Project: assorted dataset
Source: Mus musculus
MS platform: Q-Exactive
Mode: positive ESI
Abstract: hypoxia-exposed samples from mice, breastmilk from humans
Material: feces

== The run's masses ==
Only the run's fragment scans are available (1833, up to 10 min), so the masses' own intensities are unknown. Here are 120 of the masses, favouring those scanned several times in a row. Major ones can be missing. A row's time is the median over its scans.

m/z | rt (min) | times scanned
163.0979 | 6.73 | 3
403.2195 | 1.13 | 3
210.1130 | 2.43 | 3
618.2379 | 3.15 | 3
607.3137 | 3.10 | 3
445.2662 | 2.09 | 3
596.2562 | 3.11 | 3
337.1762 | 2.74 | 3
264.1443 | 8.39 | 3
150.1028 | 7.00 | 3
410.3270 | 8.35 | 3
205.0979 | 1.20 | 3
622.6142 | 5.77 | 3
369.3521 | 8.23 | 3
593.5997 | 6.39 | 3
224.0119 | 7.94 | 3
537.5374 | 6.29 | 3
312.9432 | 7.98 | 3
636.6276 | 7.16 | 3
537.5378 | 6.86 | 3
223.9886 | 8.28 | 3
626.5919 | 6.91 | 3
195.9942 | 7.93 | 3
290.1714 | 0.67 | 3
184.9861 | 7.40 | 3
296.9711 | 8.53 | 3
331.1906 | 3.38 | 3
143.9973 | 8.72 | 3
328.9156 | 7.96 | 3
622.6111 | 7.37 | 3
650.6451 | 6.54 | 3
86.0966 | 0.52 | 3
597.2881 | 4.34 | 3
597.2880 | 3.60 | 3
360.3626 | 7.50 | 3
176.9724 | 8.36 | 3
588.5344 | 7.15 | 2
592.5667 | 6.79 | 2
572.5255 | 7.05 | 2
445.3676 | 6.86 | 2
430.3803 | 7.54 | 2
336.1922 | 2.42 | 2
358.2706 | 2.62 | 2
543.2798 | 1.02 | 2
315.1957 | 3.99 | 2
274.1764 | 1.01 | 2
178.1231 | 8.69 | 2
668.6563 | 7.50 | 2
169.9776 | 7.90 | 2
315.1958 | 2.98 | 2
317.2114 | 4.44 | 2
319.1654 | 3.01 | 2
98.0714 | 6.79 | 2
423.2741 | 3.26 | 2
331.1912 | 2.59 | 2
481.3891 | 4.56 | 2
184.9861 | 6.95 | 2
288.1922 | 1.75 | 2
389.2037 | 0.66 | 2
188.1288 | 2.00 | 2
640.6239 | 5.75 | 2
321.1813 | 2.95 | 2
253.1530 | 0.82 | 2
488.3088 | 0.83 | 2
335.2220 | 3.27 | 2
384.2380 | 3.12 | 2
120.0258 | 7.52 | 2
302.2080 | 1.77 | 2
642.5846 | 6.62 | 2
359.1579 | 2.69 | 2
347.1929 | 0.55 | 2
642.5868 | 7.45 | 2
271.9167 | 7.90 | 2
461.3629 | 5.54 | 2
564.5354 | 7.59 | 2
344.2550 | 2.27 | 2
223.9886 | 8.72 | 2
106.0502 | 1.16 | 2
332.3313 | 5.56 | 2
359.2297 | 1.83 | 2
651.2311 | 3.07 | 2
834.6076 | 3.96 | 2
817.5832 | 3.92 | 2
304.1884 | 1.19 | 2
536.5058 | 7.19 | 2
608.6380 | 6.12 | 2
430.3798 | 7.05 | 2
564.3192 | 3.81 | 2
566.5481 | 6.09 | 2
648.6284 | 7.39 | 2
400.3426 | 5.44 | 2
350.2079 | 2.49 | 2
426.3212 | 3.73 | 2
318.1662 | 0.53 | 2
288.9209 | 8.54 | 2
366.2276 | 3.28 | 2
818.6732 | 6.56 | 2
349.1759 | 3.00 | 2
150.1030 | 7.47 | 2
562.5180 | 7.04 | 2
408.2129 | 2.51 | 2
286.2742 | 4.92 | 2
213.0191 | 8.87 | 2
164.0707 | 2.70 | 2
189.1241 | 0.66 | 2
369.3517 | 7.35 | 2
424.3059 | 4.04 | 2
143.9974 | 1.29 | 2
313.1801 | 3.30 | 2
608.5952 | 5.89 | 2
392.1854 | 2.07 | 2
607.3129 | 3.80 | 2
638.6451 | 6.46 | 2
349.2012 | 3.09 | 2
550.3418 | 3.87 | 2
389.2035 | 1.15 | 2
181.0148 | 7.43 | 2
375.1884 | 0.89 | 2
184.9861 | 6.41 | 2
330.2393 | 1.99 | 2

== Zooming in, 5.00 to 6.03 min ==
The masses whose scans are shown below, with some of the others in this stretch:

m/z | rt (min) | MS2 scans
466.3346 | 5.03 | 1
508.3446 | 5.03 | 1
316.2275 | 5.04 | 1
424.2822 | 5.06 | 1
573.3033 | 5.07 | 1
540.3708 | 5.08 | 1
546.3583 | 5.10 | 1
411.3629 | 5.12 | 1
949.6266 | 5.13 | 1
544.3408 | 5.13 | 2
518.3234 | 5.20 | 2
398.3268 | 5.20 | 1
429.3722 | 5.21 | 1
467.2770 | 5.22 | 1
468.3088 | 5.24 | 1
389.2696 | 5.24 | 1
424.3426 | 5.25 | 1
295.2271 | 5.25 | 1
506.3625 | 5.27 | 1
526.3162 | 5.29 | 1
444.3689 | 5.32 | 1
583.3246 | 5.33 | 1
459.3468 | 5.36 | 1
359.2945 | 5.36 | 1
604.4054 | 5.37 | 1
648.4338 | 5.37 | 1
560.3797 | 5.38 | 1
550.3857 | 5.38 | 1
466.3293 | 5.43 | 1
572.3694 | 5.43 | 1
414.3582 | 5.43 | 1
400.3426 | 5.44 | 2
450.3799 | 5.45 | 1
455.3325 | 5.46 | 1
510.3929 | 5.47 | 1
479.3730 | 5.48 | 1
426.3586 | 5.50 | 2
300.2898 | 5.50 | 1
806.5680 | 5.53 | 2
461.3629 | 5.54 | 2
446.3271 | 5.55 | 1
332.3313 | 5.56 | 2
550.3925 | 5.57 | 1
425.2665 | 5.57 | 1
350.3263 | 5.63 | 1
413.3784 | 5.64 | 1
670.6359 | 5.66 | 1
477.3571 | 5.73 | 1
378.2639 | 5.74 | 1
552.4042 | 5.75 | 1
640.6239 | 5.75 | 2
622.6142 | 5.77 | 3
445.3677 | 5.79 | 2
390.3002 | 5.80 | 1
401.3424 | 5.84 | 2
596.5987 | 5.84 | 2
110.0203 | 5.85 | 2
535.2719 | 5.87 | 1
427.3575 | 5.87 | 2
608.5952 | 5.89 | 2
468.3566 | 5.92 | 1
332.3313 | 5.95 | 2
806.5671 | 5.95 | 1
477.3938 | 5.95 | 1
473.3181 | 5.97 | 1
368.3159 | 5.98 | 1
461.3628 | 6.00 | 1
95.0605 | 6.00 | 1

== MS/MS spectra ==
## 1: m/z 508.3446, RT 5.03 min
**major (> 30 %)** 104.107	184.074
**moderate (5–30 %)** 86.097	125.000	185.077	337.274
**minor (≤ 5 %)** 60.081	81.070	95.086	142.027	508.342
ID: Low-mass fragments fit 104.107 C5H14NO+, 86.097 C5H12N+. Candidate ion formulas, none certain: C32H46NO4+, score 0.12. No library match.

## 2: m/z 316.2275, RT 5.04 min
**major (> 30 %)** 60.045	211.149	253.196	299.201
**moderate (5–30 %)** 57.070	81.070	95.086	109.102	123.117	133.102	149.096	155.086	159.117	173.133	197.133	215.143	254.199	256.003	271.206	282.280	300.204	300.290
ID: Ion formula C20H30NO2+; adduct and structure open.
Peaks: m/z 57.070 C4H9+; m/z 81.070 C6H9+; m/z 95.086 C7H11+; m/z 109.102 C8H13+; m/z 123.117 C9H15+; m/z 133.102 C10H13+; m/z 149.096 C10H13O+; m/z 155.086 C12H11+; m/z 159.117 C12H15+; m/z 173.133 C13H17+; m/z 197.133 C15H17+; m/z 211.149 C16H19+; m/z 215.143 C15H19O+; m/z 253.196 C19H25+; m/z 271.206 C19H27O+; m/z 299.201 C20H27O2+

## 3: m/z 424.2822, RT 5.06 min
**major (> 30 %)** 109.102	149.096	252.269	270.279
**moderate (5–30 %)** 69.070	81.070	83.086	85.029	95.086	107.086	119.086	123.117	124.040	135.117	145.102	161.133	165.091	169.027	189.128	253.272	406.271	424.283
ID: Ion C20H43NO6P+, likely [M+H]+ of C20H42NO6P; structure open. Likely class: Glycerophospholipids. This scan alone may not settle the call.
Peaks: m/z 69.070 C5H9+; m/z 81.070 C6H9+; m/z 83.086 C6H11+; m/z 85.029 C4H5O2+; m/z 95.086 C7H11+; m/z 107.086 C8H11+; m/z 109.102 C8H13+; m/z 119.086 C9H11+; m/z 123.117 C9H15+; m/z 124.040 C6H6NO2+; m/z 135.117 C10H15+; m/z 145.102 C11H13+; m/z 149.096 C10H13O+; m/z 161.133 C12H17+; m/z 165.091 C10H13O2+; m/z 169.027 C4H10O5P+; m/z 189.128 C13H17O+; m/z 252.269 C17H34N+; m/z 270.279 C17H36NO+; m/z 406.271 C20H41NO5P+; m/z 424.283 C20H43NO6P+ (precursor)

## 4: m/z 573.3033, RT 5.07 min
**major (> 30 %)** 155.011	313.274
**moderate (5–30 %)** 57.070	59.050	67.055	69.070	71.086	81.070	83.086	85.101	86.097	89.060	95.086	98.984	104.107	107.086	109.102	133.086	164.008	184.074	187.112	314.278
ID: Likely the lipid LPI 16:0 (C25H49O12P, [M+H]+).
Peaks: m/z 57.070 C4H9+; m/z 59.050 C3H7O+; m/z 67.055 C5H7+; m/z 69.070 C5H9+; m/z 71.086 C5H11+; m/z 81.070 C6H9+; m/z 83.086 C6H11+; m/z 85.101 C6H13+; m/z 89.060 C4H9O2+; m/z 95.086 C7H11+; m/z 98.984 H4O4P+; m/z 107.086 C8H11+; m/z 109.102 C8H13+; m/z 133.086 C6H13O3+; m/z 155.011 C3H8O5P+; m/z 187.112 C13H15O+; m/z 313.274 C19H37O3+

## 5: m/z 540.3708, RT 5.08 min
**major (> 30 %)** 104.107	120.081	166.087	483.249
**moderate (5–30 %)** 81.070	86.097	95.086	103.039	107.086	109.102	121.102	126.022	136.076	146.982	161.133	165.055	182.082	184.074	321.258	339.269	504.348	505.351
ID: Level 3: C33H49NO5 | [M+H]+ | Phenylalanine conjugated chenodeoxycholic acid or isomer | CC(CCC(=O)NC(Cc1ccccc1)C(=O)O)C1CCC2C3C(O)CC4CC(O)CCC4(C)C3CCC12C. Belongs to Lipids and lipid-like molecules / Steroids and steroid derivatives.
Peaks: m/z 81.070 C6H9+; m/z 95.086 C7H11+; m/z 104.107 C5H14NO+; m/z 107.086 C8H11+; m/z 109.102 C8H13+; m/z 120.081 C8H10N+; m/z 121.102 C9H13+; m/z 136.076 C8H10NO+; m/z 161.133 C12H17+; m/z 165.055 C9H9O3+; m/z 166.087 C9H12NO2+; m/z 182.082 C9H12NO3+; m/z 321.258 C24H33+; m/z 339.269 C24H35O+; m/z 504.348 C33H46NO3+

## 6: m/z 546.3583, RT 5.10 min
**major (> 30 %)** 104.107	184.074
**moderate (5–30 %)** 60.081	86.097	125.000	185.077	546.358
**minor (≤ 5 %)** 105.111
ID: Fragments are those of a lysophosphatidylcholine. Mass fits LPC 20:3, C28H52NO7P, as [M+H]+. Double-bond position and branching are not determined.
Peaks: m/z 60.081 C3H10N+; m/z 86.097 C5H12N+; m/z 104.107 C5H14NO+; m/z 125.000 C2H6O4P+; m/z 184.074 C5H15NO4P+; m/z 546.358 C28H53NO7P+ (precursor)

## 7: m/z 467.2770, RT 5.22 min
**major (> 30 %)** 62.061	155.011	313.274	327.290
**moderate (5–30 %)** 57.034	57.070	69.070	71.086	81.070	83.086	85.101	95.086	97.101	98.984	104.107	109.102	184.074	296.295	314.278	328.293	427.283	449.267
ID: A weak lead: LPG 16:0, C22H45O9P, [M+H-H2O]+.
Peaks: m/z 57.034 C3H5O+; m/z 57.070 C4H9+; m/z 69.070 C5H9+; m/z 71.086 C5H11+; m/z 81.070 C6H9+; m/z 83.086 C6H11+; m/z 85.101 C6H13+; m/z 95.086 C7H11+; m/z 97.101 C7H13+; m/z 98.984 H4O4P+; m/z 109.102 C8H13+; m/z 155.011 C3H8O5P+; m/z 313.274 C19H37O3+; m/z 327.290 C20H39O3+; m/z 449.267 C22H42O7P+

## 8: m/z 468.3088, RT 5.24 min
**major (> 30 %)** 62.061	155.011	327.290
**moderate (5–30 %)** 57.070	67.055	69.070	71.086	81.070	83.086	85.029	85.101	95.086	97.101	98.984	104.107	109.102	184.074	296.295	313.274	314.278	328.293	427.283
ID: Ion formula C22H47NO7P+; adduct and structure open. Likely class: Glycerophospholipids.
Peaks: m/z 57.070 C4H9+; m/z 62.061 C2H8NO+; m/z 67.055 C5H7+; m/z 69.070 C5H9+; m/z 71.086 C5H11+; m/z 81.070 C6H9+; m/z 83.086 C6H11+; m/z 85.029 C4H5O2+; m/z 85.101 C6H13+; m/z 95.086 C7H11+; m/z 97.101 C7H13+; m/z 98.984 H4O4P+; m/z 104.107 C5H14NO+; m/z 109.102 C8H13+; m/z 155.011 C3H8O5P+; m/z 184.074 C5H15NO4P+; m/z 296.295 C19H38NO+; m/z 313.274 C19H37O3+; m/z 327.290 C20H39O3+; m/z 427.283 C20H44O7P+

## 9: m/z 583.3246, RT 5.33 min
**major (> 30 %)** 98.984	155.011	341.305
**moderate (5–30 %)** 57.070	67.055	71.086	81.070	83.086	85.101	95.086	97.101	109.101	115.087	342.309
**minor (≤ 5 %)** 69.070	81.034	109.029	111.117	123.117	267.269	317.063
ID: Likely the lipid LPI 18:0 (C27H53O12P, [M+H-H2O]+).
Peaks: m/z 57.070 C4H9+; m/z 67.055 C5H7+; m/z 69.070 C5H9+; m/z 71.086 C5H11+; m/z 81.070 C6H9+; m/z 83.086 C6H11+; m/z 85.101 C6H13+; m/z 95.086 C7H11+; m/z 97.101 C7H13+; m/z 98.984 H4O4P+; m/z 109.029 C6H5O2+; m/z 109.101 C8H13+; m/z 111.117 C8H15+; m/z 123.117 C9H15+; m/z 155.011 C3H8O5P+; m/z 267.269 C18H35O+; m/z 341.305 C21H41O3+

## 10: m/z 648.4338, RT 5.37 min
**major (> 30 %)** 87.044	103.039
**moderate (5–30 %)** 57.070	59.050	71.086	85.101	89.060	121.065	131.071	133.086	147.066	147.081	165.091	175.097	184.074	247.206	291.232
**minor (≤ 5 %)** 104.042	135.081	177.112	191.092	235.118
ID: Level 3: related to the [M+NH4]+ ion of Nonoxynol-9, CCCCCCCCCc1ccc(OCCOCCOCCOCCOCCOCCOCCOCCOCCO)cc1, with +O -H2 (+13.9793 Da). 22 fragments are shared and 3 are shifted. Formula C33H58O11, [M+NH4]+. The scaffold is a hypothesis.
Peaks: m/z 57.070 C4H9+; m/z 71.086 C5H11+; m/z 85.101 C6H13+; m/z 87.044 C4H7O2+; m/z 89.060 C4H9O2+; m/z 103.039 C4H7O3+; m/z 121.065 C8H9O+; m/z 131.071 C6H11O3+; m/z 133.086 C6H13O3+; m/z 135.081 C9H11O+; m/z 147.066 C6H11O4+; m/z 147.081 C10H11O+; m/z 165.091 C10H13O2+; m/z 175.097 C8H15O4+; m/z 177.112 C8H17O4+; m/z 191.092 C8H15O5+; m/z 235.118 C10H19O6+; m/z 247.206 C17H27O+; m/z 291.232 C19H31O2+

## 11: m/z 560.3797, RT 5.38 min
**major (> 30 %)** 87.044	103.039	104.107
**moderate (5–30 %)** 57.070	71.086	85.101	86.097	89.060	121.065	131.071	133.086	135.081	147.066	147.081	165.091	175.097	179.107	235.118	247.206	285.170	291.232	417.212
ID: Ion formula C29H54NO9+; adduct and structure open.
Peaks: m/z 57.070 C4H9+; m/z 71.086 C5H11+; m/z 85.101 C6H13+; m/z 87.044 C4H7O2+; m/z 89.060 C4H9O2+; m/z 103.039 C4H7O3+; m/z 121.065 C8H9O+; m/z 131.071 C6H11O3+; m/z 133.086 C6H13O3+; m/z 135.081 C9H11O+; m/z 147.066 C6H11O4+; m/z 147.081 C10H11O+; m/z 165.091 C10H13O2+; m/z 175.097 C8H15O4+; m/z 179.107 C11H15O2+; m/z 235.118 C10H19O6+; m/z 247.206 C17H27O+; m/z 285.170 C15H25O5+; m/z 291.232 C19H31O2+; m/z 417.212 C20H33O9+

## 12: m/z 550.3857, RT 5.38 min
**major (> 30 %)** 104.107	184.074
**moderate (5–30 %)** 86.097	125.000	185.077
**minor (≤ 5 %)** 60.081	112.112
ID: LPC 20:1, C28H56NO7P, [M+H]+; lysophosphatidylcholine by its class-specific fragments. The chain is known only by its carbons and double bonds.
Peaks: m/z 86.097 C5H12N+; m/z 104.107 C5H14NO+; m/z 112.112 C7H14N+; m/z 125.000 C2H6O4P+; m/z 184.074 C5H15NO4P+

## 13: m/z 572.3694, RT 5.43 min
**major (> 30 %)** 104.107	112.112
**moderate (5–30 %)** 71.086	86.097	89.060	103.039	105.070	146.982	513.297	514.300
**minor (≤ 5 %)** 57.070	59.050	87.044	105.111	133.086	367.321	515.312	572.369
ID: Comes out with scan 12, and the two masses fit one molecule, C28H56NO7P, as [M+H]+ there and [M+Na]+ here. The ion is then C28H56NNaO7P+.
Peaks: m/z 57.070 C4H9+; m/z 59.050 C3H7O+; m/z 71.086 C5H11+; m/z 86.097 C5H12N+; m/z 103.039 C4H7O3+; m/z 104.107 C5H14NO+; m/z 105.070 C8H9+; m/z 112.112 C7H14N+; m/z 146.982 C2H5NaO4P+; m/z 513.297 C25H47NaO7P+; m/z 515.312 C25H49NaO7P+; m/z 572.369 C28H56NNaO7P+ (precursor)

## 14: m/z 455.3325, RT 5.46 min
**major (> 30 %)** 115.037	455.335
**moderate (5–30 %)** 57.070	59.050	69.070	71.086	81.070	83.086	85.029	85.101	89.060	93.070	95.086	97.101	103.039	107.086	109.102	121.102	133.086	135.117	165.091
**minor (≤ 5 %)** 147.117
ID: Ion formula probably C24H48NaO6+. This scan alone may not settle the call.
Peaks: m/z 57.070 C4H9+; m/z 59.050 C3H7O+; m/z 69.070 C5H9+; m/z 71.086 C5H11+; m/z 81.070 C6H9+; m/z 83.086 C6H11+; m/z 85.029 C4H5O2+; m/z 85.101 C6H13+; m/z 93.070 C7H9+; m/z 95.086 C7H11+; m/z 97.101 C7H13+; m/z 103.039 C4H7O3+; m/z 107.086 C8H11+; m/z 109.102 C8H13+; m/z 115.037 C3H8NaO3+; m/z 121.102 C9H13+; m/z 135.117 C10H15+; m/z 147.117 C11H15+; m/z 165.091 C10H13O2+; m/z 455.335 C24H48NaO6+ (precursor)

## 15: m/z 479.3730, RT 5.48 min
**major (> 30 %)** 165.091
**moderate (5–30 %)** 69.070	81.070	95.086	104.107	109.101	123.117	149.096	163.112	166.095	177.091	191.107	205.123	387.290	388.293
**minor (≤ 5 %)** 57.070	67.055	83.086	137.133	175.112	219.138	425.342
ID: Ion C29H51O5+, likely [M+H]+ of C29H50O5; structure open. Likely class: Prenol lipids.
Peaks: m/z 57.070 C4H9+; m/z 69.070 C5H9+; m/z 81.070 C6H9+; m/z 95.086 C7H11+; m/z 109.101 C8H13+; m/z 123.117 C9H15+; m/z 149.096 C10H13O+; m/z 163.112 C11H15O+; m/z 165.091 C10H13O2+; m/z 177.091 C11H13O2+; m/z 191.107 C12H15O2+; m/z 205.123 C13H17O2+; m/z 425.342 C29H45O2+

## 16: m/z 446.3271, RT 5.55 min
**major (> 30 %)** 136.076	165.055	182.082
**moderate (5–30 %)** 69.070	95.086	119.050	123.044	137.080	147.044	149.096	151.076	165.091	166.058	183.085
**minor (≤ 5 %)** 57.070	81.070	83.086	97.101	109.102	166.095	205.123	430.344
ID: Ion formula C27H44NO4+; adduct and structure open. Likely class: Carboxylic acids and derivatives.
Peaks: m/z 69.070 C5H9+; m/z 81.070 C6H9+; m/z 83.086 C6H11+; m/z 95.086 C7H11+; m/z 119.050 C8H7O+; m/z 123.044 C7H7O2+; m/z 136.076 C8H10NO+; m/z 147.044 C9H7O2+; m/z 149.096 C10H13O+; m/z 151.076 C9H11O2+; m/z 165.055 C9H9O3+; m/z 165.091 C10H13O2+; m/z 182.082 C9H12NO3+; m/z 205.123 C13H17O2+

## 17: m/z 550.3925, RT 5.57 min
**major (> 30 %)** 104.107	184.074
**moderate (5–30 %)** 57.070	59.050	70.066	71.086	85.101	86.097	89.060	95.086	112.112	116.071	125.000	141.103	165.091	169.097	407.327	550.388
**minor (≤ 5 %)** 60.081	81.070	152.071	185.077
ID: Low-mass fragments fit 169.097 C8H13N2O2+, 141.103 C7H13N2O+, 116.071 C5H10NO2+, 112.112 C7H14N+, 104.107 C5H14NO+, 95.086 C7H11+, 89.060 C4H9O2+, 86.097 C5H12N+, 85.101 C6H13+, 71.086 C5H11+, 70.066 C4H8N+, 59.050 C3H7O+, 57.070 C4H9+. Formula: undetermined. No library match.

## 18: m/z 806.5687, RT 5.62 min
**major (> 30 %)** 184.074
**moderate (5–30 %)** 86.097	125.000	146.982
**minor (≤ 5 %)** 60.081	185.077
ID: [M+H]+ of PC 38:6, C46H80NO8P.
Peaks: m/z 86.097 C5H12N+; m/z 125.000 C2H6O4P+; m/z 184.074 C5H15NO4P+

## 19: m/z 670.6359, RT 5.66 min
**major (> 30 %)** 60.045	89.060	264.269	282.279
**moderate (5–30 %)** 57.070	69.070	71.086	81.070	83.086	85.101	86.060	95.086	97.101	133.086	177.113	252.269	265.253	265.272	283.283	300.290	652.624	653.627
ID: Ion C41H84NO5+, likely [M+H]+ of C41H83NO5; structure open. Likely class: Sphingolipids.
Peaks: m/z 57.070 C4H9+; m/z 60.045 C2H6NO+; m/z 69.070 C5H9+; m/z 71.086 C5H11+; m/z 81.070 C6H9+; m/z 83.086 C6H11+; m/z 85.101 C6H13+; m/z 86.060 C4H8NO+; m/z 95.086 C7H11+; m/z 97.101 C7H13+; m/z 252.269 C17H34N+; m/z 264.269 C18H34N+; m/z 265.253 C18H33O+; m/z 282.279 C18H36NO+; m/z 300.290 C18H38NO2+; m/z 652.624 C41H82NO4+

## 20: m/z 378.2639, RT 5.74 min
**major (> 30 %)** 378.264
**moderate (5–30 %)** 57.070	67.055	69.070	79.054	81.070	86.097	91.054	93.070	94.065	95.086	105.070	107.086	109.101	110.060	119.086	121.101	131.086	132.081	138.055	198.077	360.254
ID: Ion formula C22H36NO4+; adduct and structure open.
Peaks: m/z 57.070 C4H9+; m/z 67.055 C5H7+; m/z 69.070 C5H9+; m/z 79.054 C6H7+; m/z 81.070 C6H9+; m/z 86.097 C5H12N+; m/z 91.054 C7H7+; m/z 93.070 C7H9+; m/z 94.065 C6H8N+; m/z 95.086 C7H11+; m/z 105.070 C8H9+; m/z 107.086 C8H11+; m/z 109.101 C8H13+; m/z 110.060 C6H8NO+; m/z 119.086 C9H11+; m/z 121.101 C9H13+; m/z 131.086 C10H11+; m/z 132.081 C9H10N+; m/z 138.055 C7H8NO2+; m/z 198.077 C9H12NO4+; m/z 360.254 C22H34NO3+; m/z 378.264 C22H36NO4+ (precursor)

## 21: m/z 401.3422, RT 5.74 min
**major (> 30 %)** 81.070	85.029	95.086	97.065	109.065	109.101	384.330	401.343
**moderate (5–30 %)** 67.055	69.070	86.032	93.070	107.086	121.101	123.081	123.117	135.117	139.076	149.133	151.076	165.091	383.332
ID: Ion formula C27H45O2+; adduct and structure open. Likely class: Steroids and steroid derivatives.
Peaks: m/z 67.055 C5H7+; m/z 69.070 C5H9+; m/z 81.070 C6H9+; m/z 85.029 C4H5O2+; m/z 93.070 C7H9+; m/z 95.086 C7H11+; m/z 97.065 C6H9O+; m/z 107.086 C8H11+; m/z 109.065 C7H9O+; m/z 109.101 C8H13+; m/z 121.101 C9H13+; m/z 123.081 C8H11O+; m/z 123.117 C9H15+; m/z 135.117 C10H15+; m/z 139.076 C8H11O2+; m/z 149.133 C11H17+; m/z 151.076 C9H11O2+; m/z 165.091 C10H13O2+; m/z 383.332 C27H43O+; m/z 401.343 C27H45O2+ (precursor)

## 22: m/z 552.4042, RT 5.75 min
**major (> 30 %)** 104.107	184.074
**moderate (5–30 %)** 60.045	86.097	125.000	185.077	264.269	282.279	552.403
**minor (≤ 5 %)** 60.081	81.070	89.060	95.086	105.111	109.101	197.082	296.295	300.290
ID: Level 3: LPC 20:0 | C28H58NO7P | [M+H]+.
Peaks: m/z 60.045 C2H6NO+; m/z 60.081 C3H10N+; m/z 81.070 C6H9+; m/z 86.097 C5H12N+; m/z 104.107 C5H14NO+; m/z 125.000 C2H6O4P+; m/z 184.074 C5H15NO4P+; m/z 197.082 C10H13O4+; m/z 264.269 C18H34N+; m/z 282.279 C18H36NO+; m/z 552.403 C28H59NO7P+ (precursor)

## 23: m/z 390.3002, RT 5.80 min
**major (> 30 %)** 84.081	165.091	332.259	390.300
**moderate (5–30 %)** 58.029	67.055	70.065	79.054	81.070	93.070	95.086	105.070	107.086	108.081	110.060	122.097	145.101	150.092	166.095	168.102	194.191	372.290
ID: Ion formula C24H40NO3+; adduct and structure open.
Peaks: m/z 58.029 C2H4NO+; m/z 67.055 C5H7+; m/z 70.065 C4H8N+; m/z 79.054 C6H7+; m/z 81.070 C6H9+; m/z 84.081 C5H10N+; m/z 93.070 C7H9+; m/z 95.086 C7H11+; m/z 105.070 C8H9+; m/z 107.086 C8H11+; m/z 108.081 C7H10N+; m/z 110.060 C6H8NO+; m/z 122.097 C8H12N+; m/z 145.101 C11H13+; m/z 150.092 C9H12NO+; m/z 165.091 C10H13O2+; m/z 168.102 C9H14NO2+; m/z 194.191 C13H24N+; m/z 332.259 C21H34NO2+; m/z 372.290 C24H38NO2+; m/z 390.300 C24H40NO3+ (precursor)

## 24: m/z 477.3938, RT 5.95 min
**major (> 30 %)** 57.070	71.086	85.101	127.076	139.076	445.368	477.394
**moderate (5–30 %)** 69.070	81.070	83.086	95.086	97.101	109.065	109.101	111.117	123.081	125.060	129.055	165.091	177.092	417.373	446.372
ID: Ion formula C30H53O4+; adduct and structure open.
Peaks: m/z 57.070 C4H9+; m/z 69.070 C5H9+; m/z 71.086 C5H11+; m/z 81.070 C6H9+; m/z 83.086 C6H11+; m/z 85.101 C6H13+; m/z 95.086 C7H11+; m/z 97.101 C7H13+; m/z 109.065 C7H9O+; m/z 109.101 C8H13+; m/z 111.117 C8H15+; m/z 123.081 C8H11O+; m/z 125.060 C7H9O2+; m/z 127.076 C7H11O2+; m/z 129.055 C6H9O3+; m/z 139.076 C8H11O2+; m/z 165.091 C10H13O2+; m/z 177.092 C11H13O2+; m/z 417.373 C28H49O2+; m/z 445.368 C29H49O3+; m/z 477.394 C30H53O4+ (precursor)

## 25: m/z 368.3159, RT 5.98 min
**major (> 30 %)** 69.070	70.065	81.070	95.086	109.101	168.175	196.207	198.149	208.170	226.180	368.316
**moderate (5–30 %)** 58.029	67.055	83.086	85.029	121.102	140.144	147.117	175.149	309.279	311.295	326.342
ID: Ion formula probably C22H42NO3+.
Peaks: m/z 58.029 C2H4NO+; m/z 67.055 C5H7+; m/z 69.070 C5H9+; m/z 70.065 C4H8N+; m/z 81.070 C6H9+; m/z 83.086 C6H11+; m/z 85.029 C4H5O2+; m/z 95.086 C7H11+; m/z 109.101 C8H13+; m/z 121.102 C9H13+; m/z 140.144 C9H18N+; m/z 147.117 C11H15+; m/z 168.175 C11H22N+; m/z 175.149 C13H19+; m/z 196.207 C13H26N+; m/z 198.149 C11H20NO2+; m/z 208.170 C13H22NO+; m/z 226.180 C13H24NO2+; m/z 309.279 C20H37O2+; m/z 311.295 C20H39O2+; m/z 368.316 C22H42NO3+ (precursor)

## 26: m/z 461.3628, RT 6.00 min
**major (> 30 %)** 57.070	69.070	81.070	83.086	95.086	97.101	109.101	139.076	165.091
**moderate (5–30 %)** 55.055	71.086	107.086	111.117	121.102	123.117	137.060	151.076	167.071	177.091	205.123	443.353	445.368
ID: Ion formula C29H49O4+; adduct and structure open. This scan alone may not settle the call.
Peaks: m/z 55.055 C4H7+; m/z 57.070 C4H9+; m/z 69.070 C5H9+; m/z 71.086 C5H11+; m/z 81.070 C6H9+; m/z 83.086 C6H11+; m/z 95.086 C7H11+; m/z 97.101 C7H13+; m/z 107.086 C8H11+; m/z 109.101 C8H13+; m/z 111.117 C8H15+; m/z 121.102 C9H13+; m/z 123.117 C9H15+; m/z 137.060 C8H9O2+; m/z 139.076 C8H11O2+; m/z 151.076 C9H11O2+; m/z 165.091 C10H13O2+; m/z 167.071 C9H11O3+; m/z 177.091 C11H13O2+; m/z 205.123 C13H17O2+; m/z 443.353 C29H47O3+

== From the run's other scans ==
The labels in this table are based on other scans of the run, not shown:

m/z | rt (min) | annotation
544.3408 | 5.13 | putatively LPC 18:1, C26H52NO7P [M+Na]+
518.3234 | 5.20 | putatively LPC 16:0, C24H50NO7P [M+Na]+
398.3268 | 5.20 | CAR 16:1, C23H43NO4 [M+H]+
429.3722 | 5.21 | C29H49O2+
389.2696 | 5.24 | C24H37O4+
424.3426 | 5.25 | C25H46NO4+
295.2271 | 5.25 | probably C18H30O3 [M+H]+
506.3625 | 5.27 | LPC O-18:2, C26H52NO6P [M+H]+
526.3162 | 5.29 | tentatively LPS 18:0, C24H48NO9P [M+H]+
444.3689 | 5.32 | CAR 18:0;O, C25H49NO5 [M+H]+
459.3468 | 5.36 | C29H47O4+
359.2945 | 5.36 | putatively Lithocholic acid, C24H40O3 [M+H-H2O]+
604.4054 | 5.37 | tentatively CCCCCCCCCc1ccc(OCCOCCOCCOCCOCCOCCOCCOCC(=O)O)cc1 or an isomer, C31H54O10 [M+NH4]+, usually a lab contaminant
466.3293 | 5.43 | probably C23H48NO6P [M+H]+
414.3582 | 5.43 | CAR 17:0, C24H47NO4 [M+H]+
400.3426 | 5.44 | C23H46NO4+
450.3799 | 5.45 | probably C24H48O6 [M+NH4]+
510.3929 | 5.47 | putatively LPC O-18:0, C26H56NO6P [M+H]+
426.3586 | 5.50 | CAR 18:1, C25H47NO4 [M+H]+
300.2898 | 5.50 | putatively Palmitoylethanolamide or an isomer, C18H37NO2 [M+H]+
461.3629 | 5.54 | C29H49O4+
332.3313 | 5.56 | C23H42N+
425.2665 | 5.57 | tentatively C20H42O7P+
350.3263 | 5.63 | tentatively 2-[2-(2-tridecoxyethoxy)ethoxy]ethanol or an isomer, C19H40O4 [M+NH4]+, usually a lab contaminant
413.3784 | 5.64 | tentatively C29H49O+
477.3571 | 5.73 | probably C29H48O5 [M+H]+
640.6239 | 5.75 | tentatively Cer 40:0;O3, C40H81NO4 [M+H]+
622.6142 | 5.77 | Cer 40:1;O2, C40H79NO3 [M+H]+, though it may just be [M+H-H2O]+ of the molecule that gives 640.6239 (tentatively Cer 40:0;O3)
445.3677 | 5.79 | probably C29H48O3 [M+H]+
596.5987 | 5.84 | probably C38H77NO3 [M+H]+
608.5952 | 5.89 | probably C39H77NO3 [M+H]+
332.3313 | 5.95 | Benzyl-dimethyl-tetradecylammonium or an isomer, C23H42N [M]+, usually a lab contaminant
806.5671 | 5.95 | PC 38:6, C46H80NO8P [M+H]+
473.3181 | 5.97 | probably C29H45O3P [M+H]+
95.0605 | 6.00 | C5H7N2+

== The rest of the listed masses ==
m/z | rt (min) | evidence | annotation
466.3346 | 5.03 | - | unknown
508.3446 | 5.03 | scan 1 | unknown
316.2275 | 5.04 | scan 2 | C20H30NO2+
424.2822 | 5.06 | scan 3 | probably C20H42NO6P [M+H]+
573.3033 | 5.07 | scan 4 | likely LPI 16:0, C25H49O12P [M+H]+
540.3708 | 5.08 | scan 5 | tentatively Phenylalanine conjugated chenodeoxycholic acid or an isomer, C33H49NO5 [M+H]+
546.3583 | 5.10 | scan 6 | LPC 20:3, C28H52NO7P [M+H]+
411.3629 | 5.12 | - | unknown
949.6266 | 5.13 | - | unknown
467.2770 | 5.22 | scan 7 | tentatively LPG 16:0, C22H45O9P [M+H-H2O]+
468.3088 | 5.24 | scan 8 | C22H47NO7P+
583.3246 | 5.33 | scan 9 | likely LPI 18:0, C27H53O12P [M+H-H2O]+
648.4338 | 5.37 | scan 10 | probably C33H58O11 [M+NH4]+
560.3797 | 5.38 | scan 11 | C29H54NO9+
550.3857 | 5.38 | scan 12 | LPC 20:1, C28H56NO7P [M+H]+
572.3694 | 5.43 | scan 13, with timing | probably [M+Na]+ of the molecule that gives 550.3857 (LPC 20:1)
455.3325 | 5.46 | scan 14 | tentatively C24H48NaO6+
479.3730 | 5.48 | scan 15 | probably C29H50O5 [M+H]+
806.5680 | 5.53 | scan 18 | PC 38:6, C46H80NO8P [M+H]+
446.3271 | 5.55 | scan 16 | C27H44NO4+
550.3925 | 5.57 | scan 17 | unknown
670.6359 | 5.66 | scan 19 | probably C41H83NO5 [M+H]+
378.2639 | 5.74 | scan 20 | C22H36NO4+
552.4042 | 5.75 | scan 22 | LPC 20:0, C28H58NO7P [M+H]+
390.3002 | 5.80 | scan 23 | C24H40NO3+
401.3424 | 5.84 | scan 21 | C27H45O2+
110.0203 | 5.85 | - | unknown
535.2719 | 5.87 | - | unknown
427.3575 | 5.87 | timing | probably [M+H-H2O]+ of the molecule that gives 445.3677 (C29H48O3)
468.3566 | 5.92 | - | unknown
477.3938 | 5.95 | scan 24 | C30H53O4+
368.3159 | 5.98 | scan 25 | tentatively C22H42NO3+
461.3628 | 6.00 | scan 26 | probably C29H49O4+

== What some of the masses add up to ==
- At 5.38 min, 2 masses probably come from one molecule, LPC 20:1 (C28H56NO7P): 550.3857 [M+H]+ and 572.3694 [M+Na]+.
- At 5.79 min, 2 masses probably come from one molecule, C29H48O3: 445.3677 [M+H]+ and 427.3575 [M+H-H2O]+.